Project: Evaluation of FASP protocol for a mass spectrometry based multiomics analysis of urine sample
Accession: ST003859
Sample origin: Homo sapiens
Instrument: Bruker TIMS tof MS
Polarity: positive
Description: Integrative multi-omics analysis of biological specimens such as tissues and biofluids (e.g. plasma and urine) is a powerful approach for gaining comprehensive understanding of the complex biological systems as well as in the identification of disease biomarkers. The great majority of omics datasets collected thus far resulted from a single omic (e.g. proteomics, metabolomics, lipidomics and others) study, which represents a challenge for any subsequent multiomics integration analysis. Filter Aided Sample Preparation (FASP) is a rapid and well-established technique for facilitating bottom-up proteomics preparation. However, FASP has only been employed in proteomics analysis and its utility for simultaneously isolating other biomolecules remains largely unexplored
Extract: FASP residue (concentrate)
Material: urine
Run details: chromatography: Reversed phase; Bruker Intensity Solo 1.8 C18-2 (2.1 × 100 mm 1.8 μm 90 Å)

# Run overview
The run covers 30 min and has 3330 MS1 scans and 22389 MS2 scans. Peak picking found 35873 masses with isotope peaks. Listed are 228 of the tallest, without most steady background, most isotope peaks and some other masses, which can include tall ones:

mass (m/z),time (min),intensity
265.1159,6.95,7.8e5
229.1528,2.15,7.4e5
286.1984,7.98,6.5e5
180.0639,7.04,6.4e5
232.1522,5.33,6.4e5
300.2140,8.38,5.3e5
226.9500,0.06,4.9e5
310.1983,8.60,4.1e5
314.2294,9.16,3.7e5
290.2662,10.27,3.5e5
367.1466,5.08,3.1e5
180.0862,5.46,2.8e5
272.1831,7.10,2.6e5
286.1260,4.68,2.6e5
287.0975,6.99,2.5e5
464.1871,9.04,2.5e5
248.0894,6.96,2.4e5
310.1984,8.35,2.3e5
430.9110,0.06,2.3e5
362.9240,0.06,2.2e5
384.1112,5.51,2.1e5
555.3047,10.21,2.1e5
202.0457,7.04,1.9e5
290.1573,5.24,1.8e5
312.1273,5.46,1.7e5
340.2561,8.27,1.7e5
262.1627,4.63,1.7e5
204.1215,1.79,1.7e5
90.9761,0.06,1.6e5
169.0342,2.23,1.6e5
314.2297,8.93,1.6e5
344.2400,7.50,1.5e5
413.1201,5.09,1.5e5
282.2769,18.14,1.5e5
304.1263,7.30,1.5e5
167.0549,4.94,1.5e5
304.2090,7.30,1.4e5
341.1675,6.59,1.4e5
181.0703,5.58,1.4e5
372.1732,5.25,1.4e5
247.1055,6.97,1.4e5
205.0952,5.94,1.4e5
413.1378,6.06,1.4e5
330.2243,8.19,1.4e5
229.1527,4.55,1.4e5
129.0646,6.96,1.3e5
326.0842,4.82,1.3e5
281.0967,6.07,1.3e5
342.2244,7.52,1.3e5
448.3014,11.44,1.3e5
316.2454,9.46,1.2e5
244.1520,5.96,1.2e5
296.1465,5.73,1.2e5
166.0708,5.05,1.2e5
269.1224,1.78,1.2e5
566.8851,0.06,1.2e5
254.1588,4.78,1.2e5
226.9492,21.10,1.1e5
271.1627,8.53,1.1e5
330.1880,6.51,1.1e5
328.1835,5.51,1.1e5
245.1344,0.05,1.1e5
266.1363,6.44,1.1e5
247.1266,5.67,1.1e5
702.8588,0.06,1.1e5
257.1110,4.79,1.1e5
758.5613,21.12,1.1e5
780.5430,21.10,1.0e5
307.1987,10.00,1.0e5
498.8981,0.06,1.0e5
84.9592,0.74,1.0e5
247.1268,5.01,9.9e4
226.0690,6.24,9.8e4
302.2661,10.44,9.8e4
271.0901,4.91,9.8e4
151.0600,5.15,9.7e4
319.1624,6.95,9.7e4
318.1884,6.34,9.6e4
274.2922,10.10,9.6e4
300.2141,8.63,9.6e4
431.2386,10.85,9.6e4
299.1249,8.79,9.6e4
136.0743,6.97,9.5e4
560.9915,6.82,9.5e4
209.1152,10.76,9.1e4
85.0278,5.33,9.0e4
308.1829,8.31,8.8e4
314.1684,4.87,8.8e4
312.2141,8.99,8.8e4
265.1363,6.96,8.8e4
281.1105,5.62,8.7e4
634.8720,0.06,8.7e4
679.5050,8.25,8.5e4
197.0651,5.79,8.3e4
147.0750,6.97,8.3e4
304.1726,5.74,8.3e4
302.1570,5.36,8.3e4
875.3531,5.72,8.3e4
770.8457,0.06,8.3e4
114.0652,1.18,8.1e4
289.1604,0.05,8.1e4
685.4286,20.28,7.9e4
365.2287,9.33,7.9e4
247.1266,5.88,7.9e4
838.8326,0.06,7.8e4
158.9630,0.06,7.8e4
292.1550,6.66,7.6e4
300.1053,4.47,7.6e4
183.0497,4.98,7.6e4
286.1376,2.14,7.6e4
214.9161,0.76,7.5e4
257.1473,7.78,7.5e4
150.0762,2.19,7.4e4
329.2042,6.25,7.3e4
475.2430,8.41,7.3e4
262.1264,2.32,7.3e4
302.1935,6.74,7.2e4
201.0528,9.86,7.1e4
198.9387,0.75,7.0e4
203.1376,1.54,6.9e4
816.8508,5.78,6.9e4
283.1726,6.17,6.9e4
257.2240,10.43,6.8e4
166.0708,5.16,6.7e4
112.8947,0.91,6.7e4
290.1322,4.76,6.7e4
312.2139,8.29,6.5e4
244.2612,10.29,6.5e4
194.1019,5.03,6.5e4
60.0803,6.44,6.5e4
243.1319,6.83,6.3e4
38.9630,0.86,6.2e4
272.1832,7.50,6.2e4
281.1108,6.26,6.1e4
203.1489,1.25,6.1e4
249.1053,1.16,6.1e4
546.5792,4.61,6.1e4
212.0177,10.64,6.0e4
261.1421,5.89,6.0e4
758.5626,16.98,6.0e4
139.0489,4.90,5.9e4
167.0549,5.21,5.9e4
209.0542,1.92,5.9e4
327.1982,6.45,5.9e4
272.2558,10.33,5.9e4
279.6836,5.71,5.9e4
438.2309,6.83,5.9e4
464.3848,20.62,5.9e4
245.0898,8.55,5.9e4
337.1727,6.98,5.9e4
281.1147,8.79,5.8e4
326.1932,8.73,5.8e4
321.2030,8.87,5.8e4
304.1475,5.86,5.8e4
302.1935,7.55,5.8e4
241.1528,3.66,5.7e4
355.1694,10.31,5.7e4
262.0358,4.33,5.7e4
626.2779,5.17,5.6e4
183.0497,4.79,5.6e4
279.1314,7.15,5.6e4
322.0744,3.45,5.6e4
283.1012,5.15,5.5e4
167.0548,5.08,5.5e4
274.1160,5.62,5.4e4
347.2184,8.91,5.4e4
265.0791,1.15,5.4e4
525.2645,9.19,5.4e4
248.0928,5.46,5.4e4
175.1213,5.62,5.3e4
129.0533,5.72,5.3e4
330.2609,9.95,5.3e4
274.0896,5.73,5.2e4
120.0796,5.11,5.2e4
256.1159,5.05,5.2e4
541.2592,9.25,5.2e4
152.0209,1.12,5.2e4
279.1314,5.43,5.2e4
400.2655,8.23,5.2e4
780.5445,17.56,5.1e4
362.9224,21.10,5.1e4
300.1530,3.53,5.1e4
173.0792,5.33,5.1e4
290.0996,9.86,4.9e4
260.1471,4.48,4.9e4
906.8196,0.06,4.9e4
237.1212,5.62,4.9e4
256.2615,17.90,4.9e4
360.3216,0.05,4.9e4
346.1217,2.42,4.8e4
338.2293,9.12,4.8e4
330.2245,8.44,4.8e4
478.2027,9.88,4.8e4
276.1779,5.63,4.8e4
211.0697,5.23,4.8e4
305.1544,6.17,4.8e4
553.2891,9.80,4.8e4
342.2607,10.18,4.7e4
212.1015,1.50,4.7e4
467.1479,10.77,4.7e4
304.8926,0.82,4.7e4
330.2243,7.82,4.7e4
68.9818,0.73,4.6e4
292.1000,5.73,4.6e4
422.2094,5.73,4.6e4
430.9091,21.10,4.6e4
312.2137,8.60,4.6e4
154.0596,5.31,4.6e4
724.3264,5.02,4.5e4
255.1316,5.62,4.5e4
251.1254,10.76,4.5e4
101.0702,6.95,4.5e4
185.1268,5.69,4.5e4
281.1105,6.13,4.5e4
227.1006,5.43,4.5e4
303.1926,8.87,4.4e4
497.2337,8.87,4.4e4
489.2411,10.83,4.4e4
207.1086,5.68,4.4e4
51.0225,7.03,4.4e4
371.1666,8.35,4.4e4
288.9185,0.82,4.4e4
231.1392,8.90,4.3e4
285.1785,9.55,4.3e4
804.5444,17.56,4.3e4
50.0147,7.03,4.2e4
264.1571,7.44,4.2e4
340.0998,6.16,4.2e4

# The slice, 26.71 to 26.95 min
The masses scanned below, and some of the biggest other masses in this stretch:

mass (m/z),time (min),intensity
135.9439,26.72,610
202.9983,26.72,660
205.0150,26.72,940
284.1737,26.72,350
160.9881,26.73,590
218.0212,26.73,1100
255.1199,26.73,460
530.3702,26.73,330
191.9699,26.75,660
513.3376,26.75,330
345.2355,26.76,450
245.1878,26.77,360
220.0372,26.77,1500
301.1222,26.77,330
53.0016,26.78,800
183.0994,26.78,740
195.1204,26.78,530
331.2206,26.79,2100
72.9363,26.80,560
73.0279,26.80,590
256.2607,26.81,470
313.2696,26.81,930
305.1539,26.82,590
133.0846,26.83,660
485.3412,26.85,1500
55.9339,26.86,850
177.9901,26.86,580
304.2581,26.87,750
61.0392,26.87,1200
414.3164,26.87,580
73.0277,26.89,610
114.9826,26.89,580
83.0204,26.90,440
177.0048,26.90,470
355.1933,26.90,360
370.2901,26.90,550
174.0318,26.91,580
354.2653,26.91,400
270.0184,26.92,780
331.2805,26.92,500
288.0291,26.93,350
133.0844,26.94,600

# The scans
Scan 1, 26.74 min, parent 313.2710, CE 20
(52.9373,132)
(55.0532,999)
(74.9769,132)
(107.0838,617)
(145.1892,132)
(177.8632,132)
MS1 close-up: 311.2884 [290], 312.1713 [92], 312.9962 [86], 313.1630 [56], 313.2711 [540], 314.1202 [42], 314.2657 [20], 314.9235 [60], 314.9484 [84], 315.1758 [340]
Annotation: Tentatively the lipid FA 18:1;O methyl ester (C19H36O3, [M+H]+).
Peak formulas, by exact mass:
  55.0532 C4H7+
  107.0838 C8H11+

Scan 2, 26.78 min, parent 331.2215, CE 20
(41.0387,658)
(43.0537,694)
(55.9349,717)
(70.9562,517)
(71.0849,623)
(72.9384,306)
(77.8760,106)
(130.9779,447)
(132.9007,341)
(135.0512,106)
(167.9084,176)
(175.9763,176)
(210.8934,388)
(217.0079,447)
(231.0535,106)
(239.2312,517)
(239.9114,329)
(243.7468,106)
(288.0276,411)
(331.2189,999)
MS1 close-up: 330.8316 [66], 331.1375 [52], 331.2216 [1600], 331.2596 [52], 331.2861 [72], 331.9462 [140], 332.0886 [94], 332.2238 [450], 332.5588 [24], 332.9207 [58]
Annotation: Fragments with one fitting formula: 71.0849 C5H11+, 43.0537 C3H7+, 41.0387 C3H5+.

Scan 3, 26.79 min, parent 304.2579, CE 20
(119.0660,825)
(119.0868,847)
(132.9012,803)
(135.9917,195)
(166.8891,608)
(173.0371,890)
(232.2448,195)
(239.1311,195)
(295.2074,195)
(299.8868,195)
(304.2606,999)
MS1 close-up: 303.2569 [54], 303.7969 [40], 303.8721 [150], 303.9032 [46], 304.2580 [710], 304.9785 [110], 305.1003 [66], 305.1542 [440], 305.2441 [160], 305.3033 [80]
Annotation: Ion formula probably C18H35NNaO+. Another ion of the same compound would help confirm this. Some main peaks are unassigned, so the spectrum may be mixed.

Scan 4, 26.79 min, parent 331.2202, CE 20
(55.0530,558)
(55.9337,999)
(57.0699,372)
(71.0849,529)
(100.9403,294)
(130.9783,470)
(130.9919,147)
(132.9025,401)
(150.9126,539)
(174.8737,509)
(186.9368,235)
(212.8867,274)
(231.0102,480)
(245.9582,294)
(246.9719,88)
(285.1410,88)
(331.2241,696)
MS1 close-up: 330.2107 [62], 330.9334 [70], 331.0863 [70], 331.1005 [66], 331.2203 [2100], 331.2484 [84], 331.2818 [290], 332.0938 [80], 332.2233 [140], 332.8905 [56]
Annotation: Fragments with one fitting formula: 71.0849 C5H11+, 57.0699 C4H9+.

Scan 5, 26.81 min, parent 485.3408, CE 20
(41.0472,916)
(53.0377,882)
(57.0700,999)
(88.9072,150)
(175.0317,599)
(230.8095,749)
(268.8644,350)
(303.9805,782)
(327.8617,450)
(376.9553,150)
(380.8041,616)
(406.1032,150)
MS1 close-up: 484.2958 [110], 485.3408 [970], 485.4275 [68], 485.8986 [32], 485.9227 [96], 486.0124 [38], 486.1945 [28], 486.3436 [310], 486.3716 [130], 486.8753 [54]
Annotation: Fragments with one fitting formula: 57.0700 C4H9+, 53.0377 C4H5+.

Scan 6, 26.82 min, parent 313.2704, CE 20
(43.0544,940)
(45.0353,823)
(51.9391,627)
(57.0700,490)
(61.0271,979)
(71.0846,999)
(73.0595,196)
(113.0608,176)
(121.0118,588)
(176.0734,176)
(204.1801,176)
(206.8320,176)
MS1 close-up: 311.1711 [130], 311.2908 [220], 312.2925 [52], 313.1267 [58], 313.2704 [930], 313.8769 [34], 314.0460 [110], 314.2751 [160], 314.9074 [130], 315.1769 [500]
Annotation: Ion formula probably C19H37O3+.
Peak formulas, by exact mass:
  43.0544 C3H7+
  57.0700 C4H9+
  61.0271 C2H5O2+
  71.0846 C5H11+

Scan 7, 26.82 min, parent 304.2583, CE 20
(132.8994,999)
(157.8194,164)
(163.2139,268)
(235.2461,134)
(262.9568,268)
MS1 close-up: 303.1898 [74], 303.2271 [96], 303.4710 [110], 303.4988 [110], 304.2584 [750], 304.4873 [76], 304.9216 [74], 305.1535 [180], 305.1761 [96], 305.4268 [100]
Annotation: Ion formula probably C18H35NNaO+. Another ion of the same compound would help confirm this. Some main peaks are unassigned, so the spectrum may be mixed.

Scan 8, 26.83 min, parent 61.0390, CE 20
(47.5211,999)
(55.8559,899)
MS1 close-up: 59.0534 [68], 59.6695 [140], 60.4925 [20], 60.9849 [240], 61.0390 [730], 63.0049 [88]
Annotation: The ion is CH5N2O+. This scan alone may not settle the call. Some main peaks are unassigned, so the spectrum may be mixed.

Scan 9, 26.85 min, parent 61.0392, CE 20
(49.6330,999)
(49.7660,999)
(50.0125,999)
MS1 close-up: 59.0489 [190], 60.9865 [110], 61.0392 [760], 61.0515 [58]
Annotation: The ion is CH5N2O+. This scan alone may not settle the call. Some main peaks are unassigned, so the spectrum may be mixed.

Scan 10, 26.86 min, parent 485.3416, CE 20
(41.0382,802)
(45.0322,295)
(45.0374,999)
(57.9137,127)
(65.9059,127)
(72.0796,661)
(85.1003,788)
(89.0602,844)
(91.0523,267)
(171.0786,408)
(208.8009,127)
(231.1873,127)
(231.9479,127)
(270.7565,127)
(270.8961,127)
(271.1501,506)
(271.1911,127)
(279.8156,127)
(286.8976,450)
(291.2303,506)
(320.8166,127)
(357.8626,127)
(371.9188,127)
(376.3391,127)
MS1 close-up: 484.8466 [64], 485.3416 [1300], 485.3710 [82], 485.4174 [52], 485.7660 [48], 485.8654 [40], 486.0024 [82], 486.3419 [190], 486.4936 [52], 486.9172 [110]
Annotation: Fragments with one fitting formula: 85.1003 C6H13+, 41.0382 C3H5+.

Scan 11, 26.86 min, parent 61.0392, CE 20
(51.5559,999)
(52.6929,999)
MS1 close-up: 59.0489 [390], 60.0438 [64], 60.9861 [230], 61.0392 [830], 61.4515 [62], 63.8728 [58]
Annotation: The ion is CH5N2O+. This scan alone may not settle the call. Some main peaks are unassigned, so the spectrum may be mixed.

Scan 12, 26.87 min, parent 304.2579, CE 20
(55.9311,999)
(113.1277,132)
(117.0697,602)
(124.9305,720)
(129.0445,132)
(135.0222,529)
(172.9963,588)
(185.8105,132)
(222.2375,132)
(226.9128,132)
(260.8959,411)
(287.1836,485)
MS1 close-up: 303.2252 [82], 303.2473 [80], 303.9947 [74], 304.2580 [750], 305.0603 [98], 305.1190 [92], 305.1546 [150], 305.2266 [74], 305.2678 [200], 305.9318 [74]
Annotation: Ion formula probably C18H35NNaO+. Another ion of the same compound would help confirm this. Some main peaks are unassigned, so the spectrum may be mixed.

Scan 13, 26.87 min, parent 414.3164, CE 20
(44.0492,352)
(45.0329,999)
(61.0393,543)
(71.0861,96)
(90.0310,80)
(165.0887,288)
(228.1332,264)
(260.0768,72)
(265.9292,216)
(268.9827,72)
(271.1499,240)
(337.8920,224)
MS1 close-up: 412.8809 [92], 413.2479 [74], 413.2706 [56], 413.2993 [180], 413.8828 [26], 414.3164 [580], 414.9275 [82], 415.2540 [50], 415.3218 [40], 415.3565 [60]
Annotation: Ion formula probably C23H44NO5+. Another ion of the same compound would help confirm this.
Peak formulas, by exact mass:
  45.0329 C2H5O+

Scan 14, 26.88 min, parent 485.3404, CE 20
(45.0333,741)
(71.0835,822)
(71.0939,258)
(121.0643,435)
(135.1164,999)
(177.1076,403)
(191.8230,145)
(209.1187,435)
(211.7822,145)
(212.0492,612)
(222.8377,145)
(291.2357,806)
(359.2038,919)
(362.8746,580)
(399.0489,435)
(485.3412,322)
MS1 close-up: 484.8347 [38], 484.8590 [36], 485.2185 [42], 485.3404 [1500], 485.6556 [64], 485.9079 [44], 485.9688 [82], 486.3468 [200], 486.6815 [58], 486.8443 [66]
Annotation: Fragments with one fitting formula: 121.0643 C8H9O+, 45.0333 C2H5O+.

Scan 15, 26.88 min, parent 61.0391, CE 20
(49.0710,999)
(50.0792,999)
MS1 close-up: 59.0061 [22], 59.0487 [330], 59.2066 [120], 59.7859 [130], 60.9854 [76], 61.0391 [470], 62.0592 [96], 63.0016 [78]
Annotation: The ion is CH5N2O+. This scan alone may not settle the call. Some main peaks are unassigned, so the spectrum may be mixed.

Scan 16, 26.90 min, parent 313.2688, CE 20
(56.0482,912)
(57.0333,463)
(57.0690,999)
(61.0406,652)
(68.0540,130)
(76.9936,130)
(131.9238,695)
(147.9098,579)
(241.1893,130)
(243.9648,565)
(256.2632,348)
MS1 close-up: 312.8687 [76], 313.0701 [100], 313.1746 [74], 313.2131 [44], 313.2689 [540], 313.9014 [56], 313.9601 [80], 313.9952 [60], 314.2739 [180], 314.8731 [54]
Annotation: Fragments with one fitting formula: 57.0690 C4H9+, 57.0333 C3H5O+.

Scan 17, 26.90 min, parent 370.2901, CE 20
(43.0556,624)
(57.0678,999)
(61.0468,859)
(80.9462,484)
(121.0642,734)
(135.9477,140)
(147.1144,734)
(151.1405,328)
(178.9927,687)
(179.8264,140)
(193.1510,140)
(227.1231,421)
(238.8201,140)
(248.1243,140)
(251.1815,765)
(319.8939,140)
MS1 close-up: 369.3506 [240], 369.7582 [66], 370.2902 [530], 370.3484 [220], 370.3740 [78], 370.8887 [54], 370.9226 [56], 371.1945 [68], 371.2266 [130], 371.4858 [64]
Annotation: Ion formula probably C21H40NO4+. This scan alone may not settle the call. Some main peaks are unassigned, so the spectrum may be mixed.

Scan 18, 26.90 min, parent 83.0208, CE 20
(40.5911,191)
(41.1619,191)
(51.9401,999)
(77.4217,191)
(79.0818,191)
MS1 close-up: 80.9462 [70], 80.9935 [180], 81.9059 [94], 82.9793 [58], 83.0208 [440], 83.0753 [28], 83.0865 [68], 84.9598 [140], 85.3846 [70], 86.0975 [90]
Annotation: The ion is CH4N2NaO+. Another ion of the same compound would help confirm this. Some main peaks are unassigned, so the spectrum may be mixed.

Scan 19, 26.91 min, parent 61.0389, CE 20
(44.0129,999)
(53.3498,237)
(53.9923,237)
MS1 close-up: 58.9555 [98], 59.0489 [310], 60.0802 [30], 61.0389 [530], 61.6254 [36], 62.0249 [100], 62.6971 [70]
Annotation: [M+H]+ of CH4N2O, probably Urea, NC(N)=O. This scan alone may not settle the call.
Structure candidates for CH4N2O [M+H]+, most likely first:
  75% Urea, NC(N)=O
  25% none of these
Peak formulas, by exact mass:
  44.0129 CH2NO+ (NH3 lost)

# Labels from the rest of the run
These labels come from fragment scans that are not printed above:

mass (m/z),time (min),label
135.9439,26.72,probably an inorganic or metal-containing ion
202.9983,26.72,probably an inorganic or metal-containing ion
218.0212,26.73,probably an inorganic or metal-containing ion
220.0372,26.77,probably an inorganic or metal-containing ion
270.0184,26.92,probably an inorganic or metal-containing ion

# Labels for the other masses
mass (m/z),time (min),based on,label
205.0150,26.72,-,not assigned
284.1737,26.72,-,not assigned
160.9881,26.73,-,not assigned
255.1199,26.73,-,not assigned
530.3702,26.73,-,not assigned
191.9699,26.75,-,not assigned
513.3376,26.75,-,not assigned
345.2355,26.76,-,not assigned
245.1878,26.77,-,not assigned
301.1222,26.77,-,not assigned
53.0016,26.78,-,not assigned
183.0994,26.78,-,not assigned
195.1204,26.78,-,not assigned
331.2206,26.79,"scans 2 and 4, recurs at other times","not assigned (perhaps background, or a peak's tail)"
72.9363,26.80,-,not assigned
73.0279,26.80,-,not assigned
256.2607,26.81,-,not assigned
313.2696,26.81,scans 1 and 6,"tentatively FA 18:1;O methyl ester, C19H36O3 [M+H]+"
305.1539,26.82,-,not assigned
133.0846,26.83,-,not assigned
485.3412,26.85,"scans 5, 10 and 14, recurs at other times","not assigned (perhaps background, or a peak's tail)"
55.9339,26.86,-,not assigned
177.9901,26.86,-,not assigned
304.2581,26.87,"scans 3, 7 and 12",tentatively C18H35NNaO+ (the spectrum may be mixed)
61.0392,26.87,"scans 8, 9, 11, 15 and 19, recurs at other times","likely Urea, CH4N2O [M+H]+ (perhaps background, or a peak's tail)"
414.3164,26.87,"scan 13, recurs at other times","tentatively C23H44NO5+ (perhaps background, or a peak's tail)"
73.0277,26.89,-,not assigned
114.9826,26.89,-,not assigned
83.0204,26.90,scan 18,probably CH4N2NaO+ (the spectrum may be mixed)
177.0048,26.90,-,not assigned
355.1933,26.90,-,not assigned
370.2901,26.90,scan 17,tentatively C21H40NO4+ (the spectrum may be mixed)
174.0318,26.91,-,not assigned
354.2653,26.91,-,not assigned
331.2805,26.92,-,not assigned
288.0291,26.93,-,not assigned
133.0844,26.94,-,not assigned